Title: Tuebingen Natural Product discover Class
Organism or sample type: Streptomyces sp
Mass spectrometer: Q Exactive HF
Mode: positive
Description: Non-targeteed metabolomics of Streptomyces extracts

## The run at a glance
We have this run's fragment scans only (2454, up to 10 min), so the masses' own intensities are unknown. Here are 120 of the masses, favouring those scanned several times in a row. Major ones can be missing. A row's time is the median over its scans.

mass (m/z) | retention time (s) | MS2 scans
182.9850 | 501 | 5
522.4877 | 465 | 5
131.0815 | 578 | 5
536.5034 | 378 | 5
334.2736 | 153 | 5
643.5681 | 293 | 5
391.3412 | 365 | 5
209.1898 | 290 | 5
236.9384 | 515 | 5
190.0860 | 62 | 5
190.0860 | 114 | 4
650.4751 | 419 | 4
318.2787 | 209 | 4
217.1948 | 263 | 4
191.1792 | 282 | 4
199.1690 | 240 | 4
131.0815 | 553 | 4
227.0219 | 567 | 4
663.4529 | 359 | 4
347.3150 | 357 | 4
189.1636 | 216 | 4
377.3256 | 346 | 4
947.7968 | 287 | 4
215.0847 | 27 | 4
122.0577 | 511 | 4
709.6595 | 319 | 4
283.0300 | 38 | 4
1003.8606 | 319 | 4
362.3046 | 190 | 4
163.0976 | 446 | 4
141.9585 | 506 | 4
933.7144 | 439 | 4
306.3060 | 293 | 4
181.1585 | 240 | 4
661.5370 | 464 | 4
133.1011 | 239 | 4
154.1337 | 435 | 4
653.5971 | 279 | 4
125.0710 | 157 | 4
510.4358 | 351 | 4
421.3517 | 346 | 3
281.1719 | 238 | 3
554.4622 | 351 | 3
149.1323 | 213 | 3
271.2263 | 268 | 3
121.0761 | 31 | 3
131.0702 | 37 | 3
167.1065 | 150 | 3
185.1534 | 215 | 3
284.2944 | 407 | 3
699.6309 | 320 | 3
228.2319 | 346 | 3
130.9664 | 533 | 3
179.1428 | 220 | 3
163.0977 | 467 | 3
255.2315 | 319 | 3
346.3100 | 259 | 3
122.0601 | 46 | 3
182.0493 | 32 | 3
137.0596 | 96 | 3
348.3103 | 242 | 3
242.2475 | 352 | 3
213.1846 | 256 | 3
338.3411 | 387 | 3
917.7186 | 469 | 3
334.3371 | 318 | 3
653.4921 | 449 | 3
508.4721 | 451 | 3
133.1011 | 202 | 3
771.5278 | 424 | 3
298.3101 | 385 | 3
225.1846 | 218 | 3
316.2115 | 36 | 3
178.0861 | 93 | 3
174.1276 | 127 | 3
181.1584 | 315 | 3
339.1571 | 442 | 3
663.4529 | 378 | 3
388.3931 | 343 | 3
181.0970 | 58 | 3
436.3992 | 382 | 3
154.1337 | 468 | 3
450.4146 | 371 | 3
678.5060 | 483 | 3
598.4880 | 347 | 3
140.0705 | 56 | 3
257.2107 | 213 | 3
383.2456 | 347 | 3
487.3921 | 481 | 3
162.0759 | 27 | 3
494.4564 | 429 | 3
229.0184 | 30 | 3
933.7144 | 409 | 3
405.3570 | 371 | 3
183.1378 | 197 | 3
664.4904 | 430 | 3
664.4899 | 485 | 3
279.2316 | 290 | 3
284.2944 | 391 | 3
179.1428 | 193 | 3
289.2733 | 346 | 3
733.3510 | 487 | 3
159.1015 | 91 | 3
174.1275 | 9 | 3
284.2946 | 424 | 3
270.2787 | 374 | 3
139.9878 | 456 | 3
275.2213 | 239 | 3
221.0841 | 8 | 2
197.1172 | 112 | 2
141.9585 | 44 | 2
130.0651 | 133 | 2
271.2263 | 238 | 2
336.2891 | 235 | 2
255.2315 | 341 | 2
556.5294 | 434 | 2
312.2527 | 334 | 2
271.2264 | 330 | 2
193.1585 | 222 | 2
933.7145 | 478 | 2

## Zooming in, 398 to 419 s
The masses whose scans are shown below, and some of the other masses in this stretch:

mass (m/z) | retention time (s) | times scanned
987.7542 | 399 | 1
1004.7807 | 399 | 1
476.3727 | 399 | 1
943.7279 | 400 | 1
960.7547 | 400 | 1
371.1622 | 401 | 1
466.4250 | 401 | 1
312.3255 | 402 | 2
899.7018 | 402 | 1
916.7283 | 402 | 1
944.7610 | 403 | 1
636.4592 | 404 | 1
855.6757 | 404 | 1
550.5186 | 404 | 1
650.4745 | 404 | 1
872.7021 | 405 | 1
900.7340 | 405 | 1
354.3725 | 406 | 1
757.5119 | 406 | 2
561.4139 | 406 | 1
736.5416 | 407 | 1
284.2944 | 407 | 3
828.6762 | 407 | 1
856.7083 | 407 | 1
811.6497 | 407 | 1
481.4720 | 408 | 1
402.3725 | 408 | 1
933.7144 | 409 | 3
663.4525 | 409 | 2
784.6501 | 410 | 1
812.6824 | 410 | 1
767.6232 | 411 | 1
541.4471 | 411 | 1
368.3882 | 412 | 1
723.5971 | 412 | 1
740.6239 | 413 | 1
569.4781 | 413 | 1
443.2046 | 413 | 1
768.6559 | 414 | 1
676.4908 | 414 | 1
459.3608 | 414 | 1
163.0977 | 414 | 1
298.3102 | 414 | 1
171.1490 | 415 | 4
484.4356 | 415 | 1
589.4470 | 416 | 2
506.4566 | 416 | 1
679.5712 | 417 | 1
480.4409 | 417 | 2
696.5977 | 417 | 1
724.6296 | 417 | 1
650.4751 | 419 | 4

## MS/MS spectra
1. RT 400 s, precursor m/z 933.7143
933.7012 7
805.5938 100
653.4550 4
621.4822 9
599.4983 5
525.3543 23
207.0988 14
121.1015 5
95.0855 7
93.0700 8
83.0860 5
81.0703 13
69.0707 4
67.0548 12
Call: Small ions: 95.0855 C7H11+, 93.0700 C7H9+, 83.0860 C6H11+, 81.0703 C6H9+, 67.0548 C5H7+.

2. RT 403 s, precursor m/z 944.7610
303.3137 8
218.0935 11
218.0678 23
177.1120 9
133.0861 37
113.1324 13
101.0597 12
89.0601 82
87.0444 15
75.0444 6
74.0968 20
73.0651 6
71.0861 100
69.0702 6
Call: Small ions: 133.0861 C6H13O3+, 113.1324 C8H17+, 101.0597 C5H9O2+, 89.0601 C4H9O2+, 87.0444 C4H7O2+, 75.0444 C3H7O2+, 74.0968 C4H12N+, 73.0651 C4H9O+, 71.0861 C5H11+, 69.0702 C5H9+.

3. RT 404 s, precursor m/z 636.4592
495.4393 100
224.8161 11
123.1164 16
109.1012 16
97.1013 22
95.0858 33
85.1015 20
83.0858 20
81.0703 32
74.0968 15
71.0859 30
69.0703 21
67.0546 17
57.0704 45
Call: [M+H]+ of PE 28:0, C33H66NO8P (rule-based lipid annotation).
Fragment ions:
- m/z 57.0704 C4H9+
- m/z 67.0546 C5H7+
- m/z 69.0703 C5H9+
- m/z 71.0859 C5H11+
- m/z 74.0968 C4H12N+
- m/z 81.0703 C6H9+
- m/z 83.0858 C6H11+
- m/z 85.1015 C6H13+
- m/z 95.0858 C7H11+
- m/z 97.1013 C7H13+
- m/z 109.1012 C8H13+
- m/z 123.1164 C9H15+

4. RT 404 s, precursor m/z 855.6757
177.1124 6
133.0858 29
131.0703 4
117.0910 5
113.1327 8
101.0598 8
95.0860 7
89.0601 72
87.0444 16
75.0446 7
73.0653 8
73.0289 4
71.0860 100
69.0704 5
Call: Ion formula probably C46H95O13+. Estimated probability 0.74.
Fragment ions:
- m/z 69.0704 C5H9+
- m/z 71.0860 C5H11+
- m/z 73.0653 C4H9O+
- m/z 75.0446 C3H7O2+
- m/z 87.0444 C4H7O2+
- m/z 95.0860 C7H11+
- m/z 101.0598 C5H9O2+
- m/z 113.1327 C8H17+
- m/z 117.0910 C6H13O2+

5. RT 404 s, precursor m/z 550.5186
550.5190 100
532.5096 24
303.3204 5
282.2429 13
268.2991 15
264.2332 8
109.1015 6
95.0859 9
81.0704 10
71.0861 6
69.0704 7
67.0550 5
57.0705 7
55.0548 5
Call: Ion formula probably C35H68NO3+. Estimated probability 0.81.
Fragment ions:
- m/z 55.0548 C4H7+
- m/z 57.0705 C4H9+
- m/z 67.0550 C5H7+
- m/z 69.0704 C5H9+
- m/z 71.0861 C5H11+
- m/z 81.0704 C6H9+
- m/z 95.0859 C7H11+
- m/z 109.1015 C8H13+
- m/z 264.2332 C17H30NO+
- m/z 282.2429 C17H32NO2+
- m/z 532.5096 C35H66NO2+
- m/z 550.5190 C35H68NO3+ (precursor)

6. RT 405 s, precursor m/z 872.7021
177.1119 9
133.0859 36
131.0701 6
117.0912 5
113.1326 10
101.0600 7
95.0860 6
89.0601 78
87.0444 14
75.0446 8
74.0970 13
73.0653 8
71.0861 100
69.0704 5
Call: C46H98NO13+; most likely C46H94O13 as [M+NH4]+. No structure assigned. Estimated probability 0.84.
Fragment ions:
- m/z 69.0704 C5H9+
- m/z 71.0861 C5H11+
- m/z 73.0653 C4H9O+
- m/z 75.0446 C3H7O2+
- m/z 87.0444 C4H7O2+
- m/z 95.0860 C7H11+
- m/z 101.0600 C5H9O2+
- m/z 113.1326 C8H17+
- m/z 117.0912 C6H13O2+
- m/z 131.0701 C6H11O3+

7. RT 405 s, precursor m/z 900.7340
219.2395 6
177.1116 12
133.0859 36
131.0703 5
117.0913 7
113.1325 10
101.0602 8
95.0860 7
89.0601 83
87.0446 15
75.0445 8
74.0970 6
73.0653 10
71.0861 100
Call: Small ions: 133.0859 C6H13O3+, 131.0703 C6H11O3+, 117.0913 C6H13O2+, 113.1325 C8H17+, 101.0602 C5H9O2+, 95.0860 C7H11+, 89.0601 C4H9O2+, 87.0446 C4H7O2+, 75.0445 C3H7O2+, 74.0970 C4H12N+, 73.0653 C4H9O+, 71.0861 C5H11+.

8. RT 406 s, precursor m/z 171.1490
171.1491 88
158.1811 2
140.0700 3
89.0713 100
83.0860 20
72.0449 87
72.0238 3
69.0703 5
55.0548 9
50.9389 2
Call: C9H19N2O+; most likely C9H18N2O as [M+H]+. No structure assigned. Estimated probability 0.90.
Chance of each structure for C9H18N2O [M+H]+:
- 3-Cyclohexyl-1,1-dimethylurea, CN(C)C(=O)NC1CCCCC1: 0.28
- none of these: 0.72
Fragment ions:
- m/z 55.0548 C4H7+
- m/z 69.0703 C5H9+
- m/z 72.0449 C3H6NO+
- m/z 83.0860 C6H11+
- m/z 89.0713 C3H9N2O+
- m/z 171.1491 C9H19N2O+ (precursor)

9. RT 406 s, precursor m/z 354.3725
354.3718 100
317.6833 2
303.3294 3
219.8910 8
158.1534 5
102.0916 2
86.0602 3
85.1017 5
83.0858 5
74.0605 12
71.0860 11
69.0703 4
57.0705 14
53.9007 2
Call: C23H48NO+; most likely C23H47NO as [M+H]+. No structure assigned. Estimated probability 0.96.
Fragment ions:
- m/z 57.0705 C4H9+
- m/z 69.0703 C5H9+
- m/z 71.0860 C5H11+
- m/z 74.0605 C3H8NO+
- m/z 83.0858 C6H11+
- m/z 85.1017 C6H13+
- m/z 86.0602 C4H8NO+
- m/z 102.0916 C5H12NO+
- m/z 158.1534 C9H20NO+
- m/z 354.3718 C23H48NO+ (precursor)

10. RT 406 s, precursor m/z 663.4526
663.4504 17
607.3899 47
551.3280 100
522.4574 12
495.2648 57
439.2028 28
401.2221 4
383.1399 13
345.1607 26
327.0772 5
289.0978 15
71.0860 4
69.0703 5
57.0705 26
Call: [M+H]+ of C42H63O4P, probably Tris(2,4-di-tert-butylphenyl)phosphate, CC(C)(C)c1ccc(OP(=O)(Oc2ccc(C(C)(C)C)cc2C(C)(C)C)Oc2ccc(C(C)(C)C)cc2C(C)(C)C)c(C(C)(C)C)c1.

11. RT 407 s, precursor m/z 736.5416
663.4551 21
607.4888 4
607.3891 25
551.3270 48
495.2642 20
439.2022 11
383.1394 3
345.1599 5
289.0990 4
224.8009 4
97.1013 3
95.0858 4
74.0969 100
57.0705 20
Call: Small ions: 74.0969 C4H12N+, 57.0705 C4H9+.

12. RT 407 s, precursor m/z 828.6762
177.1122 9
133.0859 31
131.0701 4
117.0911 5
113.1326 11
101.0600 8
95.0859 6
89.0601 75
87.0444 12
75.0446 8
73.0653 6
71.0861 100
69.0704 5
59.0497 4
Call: [M+NH4]+ of C44H90O12; a weak lead is CCCCCCCCCCCCCCCCCCOCCOCCOCCOCCOCCOCCOCCOCCOCCOCCOCCOCCCC or something close to it. Estimated probability 0.50.
Fragment ions:
- m/z 69.0704 C5H9+
- m/z 71.0861 C5H11+
- m/z 73.0653 C4H9O+
- m/z 75.0446 C3H7O2+
- m/z 87.0444 C4H7O2+
- m/z 95.0859 C7H11+
- m/z 101.0600 C5H9O2+
- m/z 113.1326 C8H17+
- m/z 117.0911 C6H13O2+
- m/z 131.0701 C6H11O3+

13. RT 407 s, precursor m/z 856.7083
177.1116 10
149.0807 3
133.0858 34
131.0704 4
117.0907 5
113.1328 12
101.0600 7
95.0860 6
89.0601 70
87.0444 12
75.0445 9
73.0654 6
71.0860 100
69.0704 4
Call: C46H98NO12+; most likely C46H94O12 as [M+NH4]+. No structure assigned. Estimated probability 0.80.
Chance of each structure for C46H94O12 [M+NH4]+:
- CCCCCCCCCCCCCCCCOCCOCCOCCOCCOCCOCCOCCOCCOCCOCCOCCOCCCCCCCC: 0.09
- CCCCCCCCCCCCCCCCCCCCCCCCOCCOCCOCCOCCOCCOCCOCCOCCOCCOCCOCCO (in silico): 0.03
- none of these: 0.88
Fragment ions:
- m/z 69.0704 C5H9+
- m/z 71.0860 C5H11+
- m/z 73.0654 C4H9O+
- m/z 75.0445 C3H7O2+
- m/z 87.0444 C4H7O2+
- m/z 95.0860 C7H11+
- m/z 101.0600 C5H9O2+
- m/z 113.1328 C8H17+
- m/z 117.0907 C6H13O2+
- m/z 131.0704 C6H11O3+

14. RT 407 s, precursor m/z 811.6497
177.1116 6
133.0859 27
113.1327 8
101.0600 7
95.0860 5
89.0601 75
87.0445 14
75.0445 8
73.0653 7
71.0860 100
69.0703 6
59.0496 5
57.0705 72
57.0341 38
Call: Elutes with scan 12, and the two masses fit one molecule, C44H90O12, as [M+NH4]+ there and [M+H]+ here. So this ion is probably C44H91O12+.
Fragment ions:
- m/z 57.0341 C3H5O+
- m/z 57.0705 C4H9+
- m/z 59.0496 C3H7O+
- m/z 69.0703 C5H9+
- m/z 71.0860 C5H11+
- m/z 73.0653 C4H9O+
- m/z 75.0445 C3H7O2+
- m/z 87.0445 C4H7O2+
- m/z 95.0860 C7H11+
- m/z 101.0600 C5H9O2+
- m/z 113.1327 C8H17+

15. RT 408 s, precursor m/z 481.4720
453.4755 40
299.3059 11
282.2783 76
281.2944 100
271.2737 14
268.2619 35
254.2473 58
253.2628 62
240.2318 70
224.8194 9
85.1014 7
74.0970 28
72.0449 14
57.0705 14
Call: C30H61N2O2+; most likely C30H60N2O2 as [M+H]+. No structure assigned.

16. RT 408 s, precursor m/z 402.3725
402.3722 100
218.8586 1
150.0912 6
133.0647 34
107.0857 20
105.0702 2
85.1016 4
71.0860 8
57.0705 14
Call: C27H48NO+; most likely C27H47NO as [M+H]+. No structure assigned. Estimated probability 0.99. Likely class: Benzene and substituted derivatives.
Chance of each structure for C27H47NO [M+H]+:
- 2,3-dimethyl-N-octadecylbenzamide, CCCCCCCCCCCCCCCCCCNC(=O)c1cccc(C)c1C: 0.35
- CCCCCCCCCCCCCCCCCCNC(=O)c1cc(C)cc(C)c1 (in silico): 0.05
- CCCCCCCCCCCCCCCCCCNC(=O)c1ccc(C)cc1C (in silico): 0.04
- none of these: 0.56
Fragment ions:
- m/z 57.0705 C4H9+
- m/z 71.0860 C5H11+
- m/z 85.1016 C6H13+
- m/z 105.0702 C8H9+
- m/z 107.0857 C8H11+
- m/z 133.0647 C9H9O+
- m/z 150.0912 C9H12NO+
- m/z 402.3722 C27H48NO+ (precursor)

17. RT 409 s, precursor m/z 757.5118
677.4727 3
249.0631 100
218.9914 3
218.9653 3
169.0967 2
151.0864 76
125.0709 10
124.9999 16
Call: Small ions: 151.0864 C8H11N2O+, 125.0709 C6H9N2O+.

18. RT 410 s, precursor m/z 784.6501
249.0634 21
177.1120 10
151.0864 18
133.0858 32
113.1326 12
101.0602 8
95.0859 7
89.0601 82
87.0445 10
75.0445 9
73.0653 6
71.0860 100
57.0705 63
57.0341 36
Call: C42H90NO11+; most likely C42H86O11 as [M+NH4]+. No structure assigned. Estimated probability 0.84.
Chance of each structure for C42H86O11 [M+NH4]+:
- CCCCCCCCCCCCCCCCCCCCCCOCCOCCOCCOCCOCCOCCOCCOCCOCCOCCO: 0.18
- none of these: 0.82
Fragment ions:
- m/z 57.0341 C3H5O+
- m/z 57.0705 C4H9+
- m/z 71.0860 C5H11+
- m/z 73.0653 C4H9O+
- m/z 75.0445 C3H7O2+
- m/z 87.0445 C4H7O2+
- m/z 95.0859 C7H11+
- m/z 101.0602 C5H9O2+
- m/z 113.1326 C8H17+

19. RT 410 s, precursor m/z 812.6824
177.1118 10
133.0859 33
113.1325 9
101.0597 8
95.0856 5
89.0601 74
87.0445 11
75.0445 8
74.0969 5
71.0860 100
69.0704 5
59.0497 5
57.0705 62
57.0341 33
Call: C44H94NO11+; most likely C44H90O11 as [M+NH4]+. No structure assigned. Estimated probability 0.88.
Fragment ions:
- m/z 57.0341 C3H5O+
- m/z 57.0705 C4H9+
- m/z 59.0497 C3H7O+
- m/z 69.0704 C5H9+
- m/z 71.0860 C5H11+
- m/z 75.0445 C3H7O2+
- m/z 87.0445 C4H7O2+
- m/z 95.0856 C7H11+
- m/z 101.0597 C5H9O2+
- m/z 113.1325 C8H17+

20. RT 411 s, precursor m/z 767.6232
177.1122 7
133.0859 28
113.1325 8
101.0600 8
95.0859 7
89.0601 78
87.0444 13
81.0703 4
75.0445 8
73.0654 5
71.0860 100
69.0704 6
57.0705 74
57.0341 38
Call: Comes out with scan 18, and the two masses fit one molecule, C42H86O11, as [M+NH4]+ there and [M+H]+ here. So this ion is probably C42H87O11+.
Fragment ions:
- m/z 57.0341 C3H5O+
- m/z 57.0705 C4H9+
- m/z 69.0704 C5H9+
- m/z 71.0860 C5H11+
- m/z 73.0654 C4H9O+
- m/z 75.0445 C3H7O2+
- m/z 81.0703 C6H9+
- m/z 87.0444 C4H7O2+
- m/z 95.0859 C7H11+
- m/z 101.0600 C5H9O2+
- m/z 113.1325 C8H17+

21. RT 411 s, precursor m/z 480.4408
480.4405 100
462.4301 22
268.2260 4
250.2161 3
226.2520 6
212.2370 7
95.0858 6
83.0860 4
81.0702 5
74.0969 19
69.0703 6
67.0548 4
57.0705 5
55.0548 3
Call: Composition C30H58NO3+; not identified further. Estimated probability 0.93.
Fragment ions:
- m/z 55.0548 C4H7+
- m/z 57.0705 C4H9+
- m/z 67.0548 C5H7+
- m/z 69.0703 C5H9+
- m/z 74.0969 C4H12N+
- m/z 81.0702 C6H9+
- m/z 83.0860 C6H11+
- m/z 95.0858 C7H11+
- m/z 212.2370 C14H30N+
- m/z 250.2161 C16H28NO+
- m/z 480.4405 C30H58NO3+ (precursor)

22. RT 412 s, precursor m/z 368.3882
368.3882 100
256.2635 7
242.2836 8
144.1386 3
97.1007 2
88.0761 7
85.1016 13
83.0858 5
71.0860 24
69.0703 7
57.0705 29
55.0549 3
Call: C24H50NO+; most likely C24H49NO as [M+H]+. No structure assigned. Estimated probability 0.99. Likely class: Fatty Acyls.
Chance of each structure for C24H49NO [M+H]+:
- 2-ethyl-N,N-bis(2-ethylhexyl)hexanamide, CCCCC(CC)CN(CC(CC)CCCC)C(=O)C(CC)CCCC: 0.15
- 2-ethyl-N,N-dioctylhexanamide, CCCCCCCCN(CCCCCCCC)C(=O)C(CC)CCCC: 0.11
- none of these: 0.74
Fragment ions:
- m/z 55.0549 C4H7+
- m/z 57.0705 C4H9+
- m/z 69.0703 C5H9+
- m/z 71.0860 C5H11+
- m/z 83.0858 C6H11+
- m/z 85.1016 C6H13+
- m/z 88.0761 C4H10NO+
- m/z 97.1007 C7H13+
- m/z 144.1386 C8H18NO+
- m/z 256.2635 C16H34NO+
- m/z 368.3882 C24H50NO+ (precursor)

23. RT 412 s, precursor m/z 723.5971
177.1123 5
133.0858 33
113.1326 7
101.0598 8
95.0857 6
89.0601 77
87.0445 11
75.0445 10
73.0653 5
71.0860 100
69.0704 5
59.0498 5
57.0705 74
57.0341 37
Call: Ion formula probably C40H83O10+. Estimated probability 0.85. Likely class: Glycerolipids.
Fragment ions:
- m/z 57.0341 C3H5O+
- m/z 57.0705 C4H9+
- m/z 59.0498 C3H7O+
- m/z 69.0704 C5H9+
- m/z 71.0860 C5H11+
- m/z 73.0653 C4H9O+
- m/z 75.0445 C3H7O2+
- m/z 87.0445 C4H7O2+
- m/z 95.0857 C7H11+
- m/z 101.0598 C5H9O2+
- m/z 113.1326 C8H17+

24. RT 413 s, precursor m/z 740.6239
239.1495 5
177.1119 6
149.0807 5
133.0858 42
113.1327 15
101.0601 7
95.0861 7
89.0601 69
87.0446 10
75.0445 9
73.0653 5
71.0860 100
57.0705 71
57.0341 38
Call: C40H86NO10+; most likely C40H82O10 as [M+NH4]+. No structure assigned. Estimated probability 0.91.
Fragment ions:
- m/z 57.0341 C3H5O+
- m/z 57.0705 C4H9+
- m/z 71.0860 C5H11+
- m/z 73.0653 C4H9O+
- m/z 75.0445 C3H7O2+
- m/z 87.0446 C4H7O2+
- m/z 95.0861 C7H11+
- m/z 101.0601 C5H9O2+
- m/z 113.1327 C8H17+
- m/z 149.0807 C6H13O4+
- m/z 239.1495 C10H23O6+

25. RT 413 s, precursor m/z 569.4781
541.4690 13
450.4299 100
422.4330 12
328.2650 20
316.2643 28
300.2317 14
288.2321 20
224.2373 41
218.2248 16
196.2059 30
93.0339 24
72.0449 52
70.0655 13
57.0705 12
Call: Small ions: 93.0339 C6H5O+, 72.0449 C3H6NO+, 70.0655 C4H8N+.

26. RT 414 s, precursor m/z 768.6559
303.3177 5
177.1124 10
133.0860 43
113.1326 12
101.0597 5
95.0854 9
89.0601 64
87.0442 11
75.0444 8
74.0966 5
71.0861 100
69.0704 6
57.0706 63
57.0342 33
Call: Small ions: 133.0860 C6H13O3+, 113.1326 C8H17+, 101.0597 C5H9O2+, 95.0854 C7H11+, 89.0601 C4H9O2+, 87.0442 C4H7O2+, 75.0444 C3H7O2+, 74.0966 C4H12N+, 71.0861 C5H11+, 69.0704 C5H9+.

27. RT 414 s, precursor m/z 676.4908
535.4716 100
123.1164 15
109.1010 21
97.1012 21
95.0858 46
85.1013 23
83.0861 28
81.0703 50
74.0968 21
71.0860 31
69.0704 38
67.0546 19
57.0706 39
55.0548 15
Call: Fragments are those of a phosphatidylethanolamine. Mass fits PE 31:1, C36H70NO8P, as [M+H]+. Only the total of carbons and double bonds is known.
Fragment ions:
- m/z 55.0548 C4H7+
- m/z 57.0706 C4H9+
- m/z 67.0546 C5H7+
- m/z 69.0704 C5H9+
- m/z 71.0860 C5H11+
- m/z 74.0968 C4H12N+
- m/z 81.0703 C6H9+
- m/z 83.0861 C6H11+
- m/z 85.1013 C6H13+
- m/z 95.0858 C7H11+
- m/z 97.1012 C7H13+
- m/z 109.1010 C8H13+
- m/z 123.1164 C9H15+

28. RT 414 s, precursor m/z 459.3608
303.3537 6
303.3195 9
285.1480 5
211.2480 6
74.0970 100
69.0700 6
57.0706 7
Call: Small ions: 74.0970 C4H12N+, 69.0700 C5H9+. Formula candidates: C25H51N2O3S+ 0.14.

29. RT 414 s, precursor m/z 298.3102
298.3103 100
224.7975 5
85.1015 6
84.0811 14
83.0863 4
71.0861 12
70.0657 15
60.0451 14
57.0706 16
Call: C19H40NO+; most likely C19H39NO as [M+H]+. No structure assigned. Estimated probability 0.79.
Chance of each structure for C19H39NO [M+H]+:
- 1-aminononadec-3-en-2-ol, CCCCCCCCCCCCCCCC=CC(O)CN: 0.26
- N-nonadecylidenehydroxylamine, CCCCCCCCCCCCCCCCCCC=NO: 0.05
- none of these: 0.69
Fragment ions:
- m/z 57.0706 C4H9+
- m/z 60.0451 C2H6NO+
- m/z 70.0657 C4H8N+
- m/z 71.0861 C5H11+
- m/z 83.0863 C6H11+
- m/z 84.0811 C5H10N+
- m/z 85.1015 C6H13+
- m/z 298.3103 C19H40NO+ (precursor)

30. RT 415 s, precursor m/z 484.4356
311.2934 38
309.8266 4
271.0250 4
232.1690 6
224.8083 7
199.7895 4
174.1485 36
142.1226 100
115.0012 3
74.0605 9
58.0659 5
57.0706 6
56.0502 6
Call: Ion formula probably C29H58NO4+. Estimated probability 0.82. Likely class: Fatty Acyls.
Fragment ions:
- m/z 56.0502 C3H6N+
- m/z 57.0706 C4H9+
- m/z 58.0659 C3H8N+
- m/z 74.0605 C3H8NO+
- m/z 142.1226 C8H16NO+
- m/z 174.1485 C9H20NO2+

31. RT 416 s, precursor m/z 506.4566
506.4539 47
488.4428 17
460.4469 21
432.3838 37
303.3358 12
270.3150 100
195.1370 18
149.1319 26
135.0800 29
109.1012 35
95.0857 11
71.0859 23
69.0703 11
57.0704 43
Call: C32H60NO3+; most likely C32H59NO3 as [M+H]+. No structure assigned. Estimated probability 0.80.
Fragment ions:
- m/z 57.0704 C4H9+
- m/z 69.0703 C5H9+
- m/z 71.0859 C5H11+
- m/z 95.0857 C7H11+
- m/z 109.1012 C8H13+
- m/z 135.0800 C9H11O+
- m/z 149.1319 C11H17+
- m/z 432.3838 C28H50NO2+
- m/z 506.4539 C32H60NO3+ (precursor)

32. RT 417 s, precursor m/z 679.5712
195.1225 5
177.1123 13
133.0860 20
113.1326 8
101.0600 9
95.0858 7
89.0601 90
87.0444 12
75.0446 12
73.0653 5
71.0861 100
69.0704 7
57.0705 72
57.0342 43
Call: Ion formula probably C38H79O9+. Estimated probability 0.83.
Fragment ions:
- m/z 57.0342 C3H5O+
- m/z 57.0705 C4H9+
- m/z 69.0704 C5H9+
- m/z 71.0861 C5H11+
- m/z 73.0653 C4H9O+
- m/z 75.0446 C3H7O2+
- m/z 87.0444 C4H7O2+
- m/z 95.0858 C7H11+
- m/z 101.0600 C5H9O2+
- m/z 113.1326 C8H17+
- m/z 195.1225 C8H19O5+

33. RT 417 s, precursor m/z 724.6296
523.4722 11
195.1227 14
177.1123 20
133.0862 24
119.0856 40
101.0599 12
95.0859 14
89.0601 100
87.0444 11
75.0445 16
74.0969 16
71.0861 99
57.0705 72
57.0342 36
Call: Small ions: 133.0862 C6H13O3+, 119.0856 C9H11+, 101.0599 C5H9O2+, 95.0859 C7H11+, 89.0601 C4H9O2+, 87.0444 C4H7O2+, 75.0445 C3H7O2+, 74.0969 C4H12N+, 71.0861 C5H11+.

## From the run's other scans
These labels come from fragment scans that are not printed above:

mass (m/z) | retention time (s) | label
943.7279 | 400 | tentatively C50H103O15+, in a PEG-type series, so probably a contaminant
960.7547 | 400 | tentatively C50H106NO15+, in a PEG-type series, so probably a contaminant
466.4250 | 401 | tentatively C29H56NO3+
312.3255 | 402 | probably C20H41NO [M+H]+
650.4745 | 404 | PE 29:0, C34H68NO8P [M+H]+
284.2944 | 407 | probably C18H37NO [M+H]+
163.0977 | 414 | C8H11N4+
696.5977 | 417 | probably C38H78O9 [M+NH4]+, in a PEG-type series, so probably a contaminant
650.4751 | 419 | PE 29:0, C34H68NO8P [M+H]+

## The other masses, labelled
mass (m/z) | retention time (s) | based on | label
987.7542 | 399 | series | likely an ethoxylated polymer, in a series with steps of C2H4O
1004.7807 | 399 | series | likely an ethoxylated polymer, in a series with steps of C2H4O
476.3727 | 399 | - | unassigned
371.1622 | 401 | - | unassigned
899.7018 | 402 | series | likely an ethoxylated polymer, in a series with steps of C2H4O
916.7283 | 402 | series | likely an ethoxylated polymer, in a series with steps of C2H4O
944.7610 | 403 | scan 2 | unassigned
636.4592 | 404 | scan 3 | PE 28:0, C33H66NO8P [M+H]+
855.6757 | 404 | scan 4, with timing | probably [M+H]+ of the molecule that gives 872.7021 (C46H94O13), in a PEG-type series, so probably a contaminant
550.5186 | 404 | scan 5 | tentatively C35H68NO3+
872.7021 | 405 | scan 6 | probably C46H94O13 [M+NH4]+, in a PEG-type series, so probably a contaminant
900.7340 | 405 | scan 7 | unassigned
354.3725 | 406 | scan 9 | probably C23H47NO [M+H]+
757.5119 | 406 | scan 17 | unassigned
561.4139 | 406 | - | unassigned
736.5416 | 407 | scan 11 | unassigned
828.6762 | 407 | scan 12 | tentatively CCCCCCCCCCCCCCCCCCOCCOCCOCCOCCOCCOCCOCCOCCOCCOCCOCCOCCCC or an isomer, C44H90O12 [M+NH4]+, usually a lab contaminant
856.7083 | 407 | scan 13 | probably C46H94O12 [M+NH4]+
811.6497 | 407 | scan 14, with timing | probably [M+H]+ of the molecule that gives 828.6762 (C44H90O12), usually a lab contaminant
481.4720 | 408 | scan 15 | probably C30H60N2O2 [M+H]+
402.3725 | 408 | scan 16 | probably C27H47NO [M+H]+
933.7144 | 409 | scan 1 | unassigned
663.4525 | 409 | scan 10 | likely Tris(2,4-di-tert-butylphenyl)phosphate, C42H63O4P [M+H]+, usually a lab contaminant
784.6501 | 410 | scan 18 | probably C42H86O11 [M+NH4]+, in a PEG-type series, so probably a contaminant
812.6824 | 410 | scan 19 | probably C44H90O11 [M+NH4]+
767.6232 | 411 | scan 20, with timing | probably [M+H]+ of the molecule that gives 784.6501 (C42H86O11), in a PEG-type series, so probably a contaminant
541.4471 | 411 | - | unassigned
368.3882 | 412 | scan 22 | probably C24H49NO [M+H]+
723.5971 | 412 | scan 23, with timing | probably [M+H]+ of the molecule that gives 740.6239 (C40H82O10), in a PEG-type series, so probably a contaminant
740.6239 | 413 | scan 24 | probably C40H82O10 [M+NH4]+, in a PEG-type series, so probably a contaminant
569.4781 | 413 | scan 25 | unassigned
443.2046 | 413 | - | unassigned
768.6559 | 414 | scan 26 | unassigned
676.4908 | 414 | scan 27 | PE 31:1, C36H70NO8P [M+H]+
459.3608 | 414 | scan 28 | unassigned
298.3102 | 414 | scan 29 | probably C19H39NO [M+H]+
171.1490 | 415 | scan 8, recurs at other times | probably C9H18N2O [M+H]+ (perhaps background, or a peak's tail)
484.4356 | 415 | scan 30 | tentatively C29H58NO4+
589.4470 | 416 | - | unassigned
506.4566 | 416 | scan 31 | probably C32H59NO3 [M+H]+
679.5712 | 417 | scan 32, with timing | probably [M+H]+ of the molecule that gives 696.5977 (C38H78O9), in a PEG-type series, so probably a contaminant
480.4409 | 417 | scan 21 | C30H58NO3+
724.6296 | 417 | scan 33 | unassigned

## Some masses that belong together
- At 405 s, 2 masses probably come from one molecule, C46H94O13, in a PEG-type series, so probably a contaminant: 872.7021 [M+NH4]+ and 855.6757 [M+H]+.
- At 407 s, 2 masses probably come from one molecule, tentatively CCCCCCCCCCCCCCCCCCOCCOCCOCCOCCOCCOCCOCCOCCOCCOCCOCCOCCCC or an isomer (C44H90O12), usually a lab contaminant: 828.6762 [M+NH4]+ and 811.6497 [M+H]+.
- At 410 s, 2 masses probably come from one molecule, C42H86O11, in a PEG-type series, so probably a contaminant: 784.6501 [M+NH4]+ and 767.6232 [M+H]+.
- At 413 s, 2 masses probably come from one molecule, C40H82O10, in a PEG-type series, so probably a contaminant: 740.6239 [M+NH4]+ and 723.5971 [M+H]+.
- At 417 s, 2 masses probably come from one molecule, C38H78O9, in a PEG-type series, so probably a contaminant: 696.5977 [M+NH4]+ and 679.5712 [M+H]+.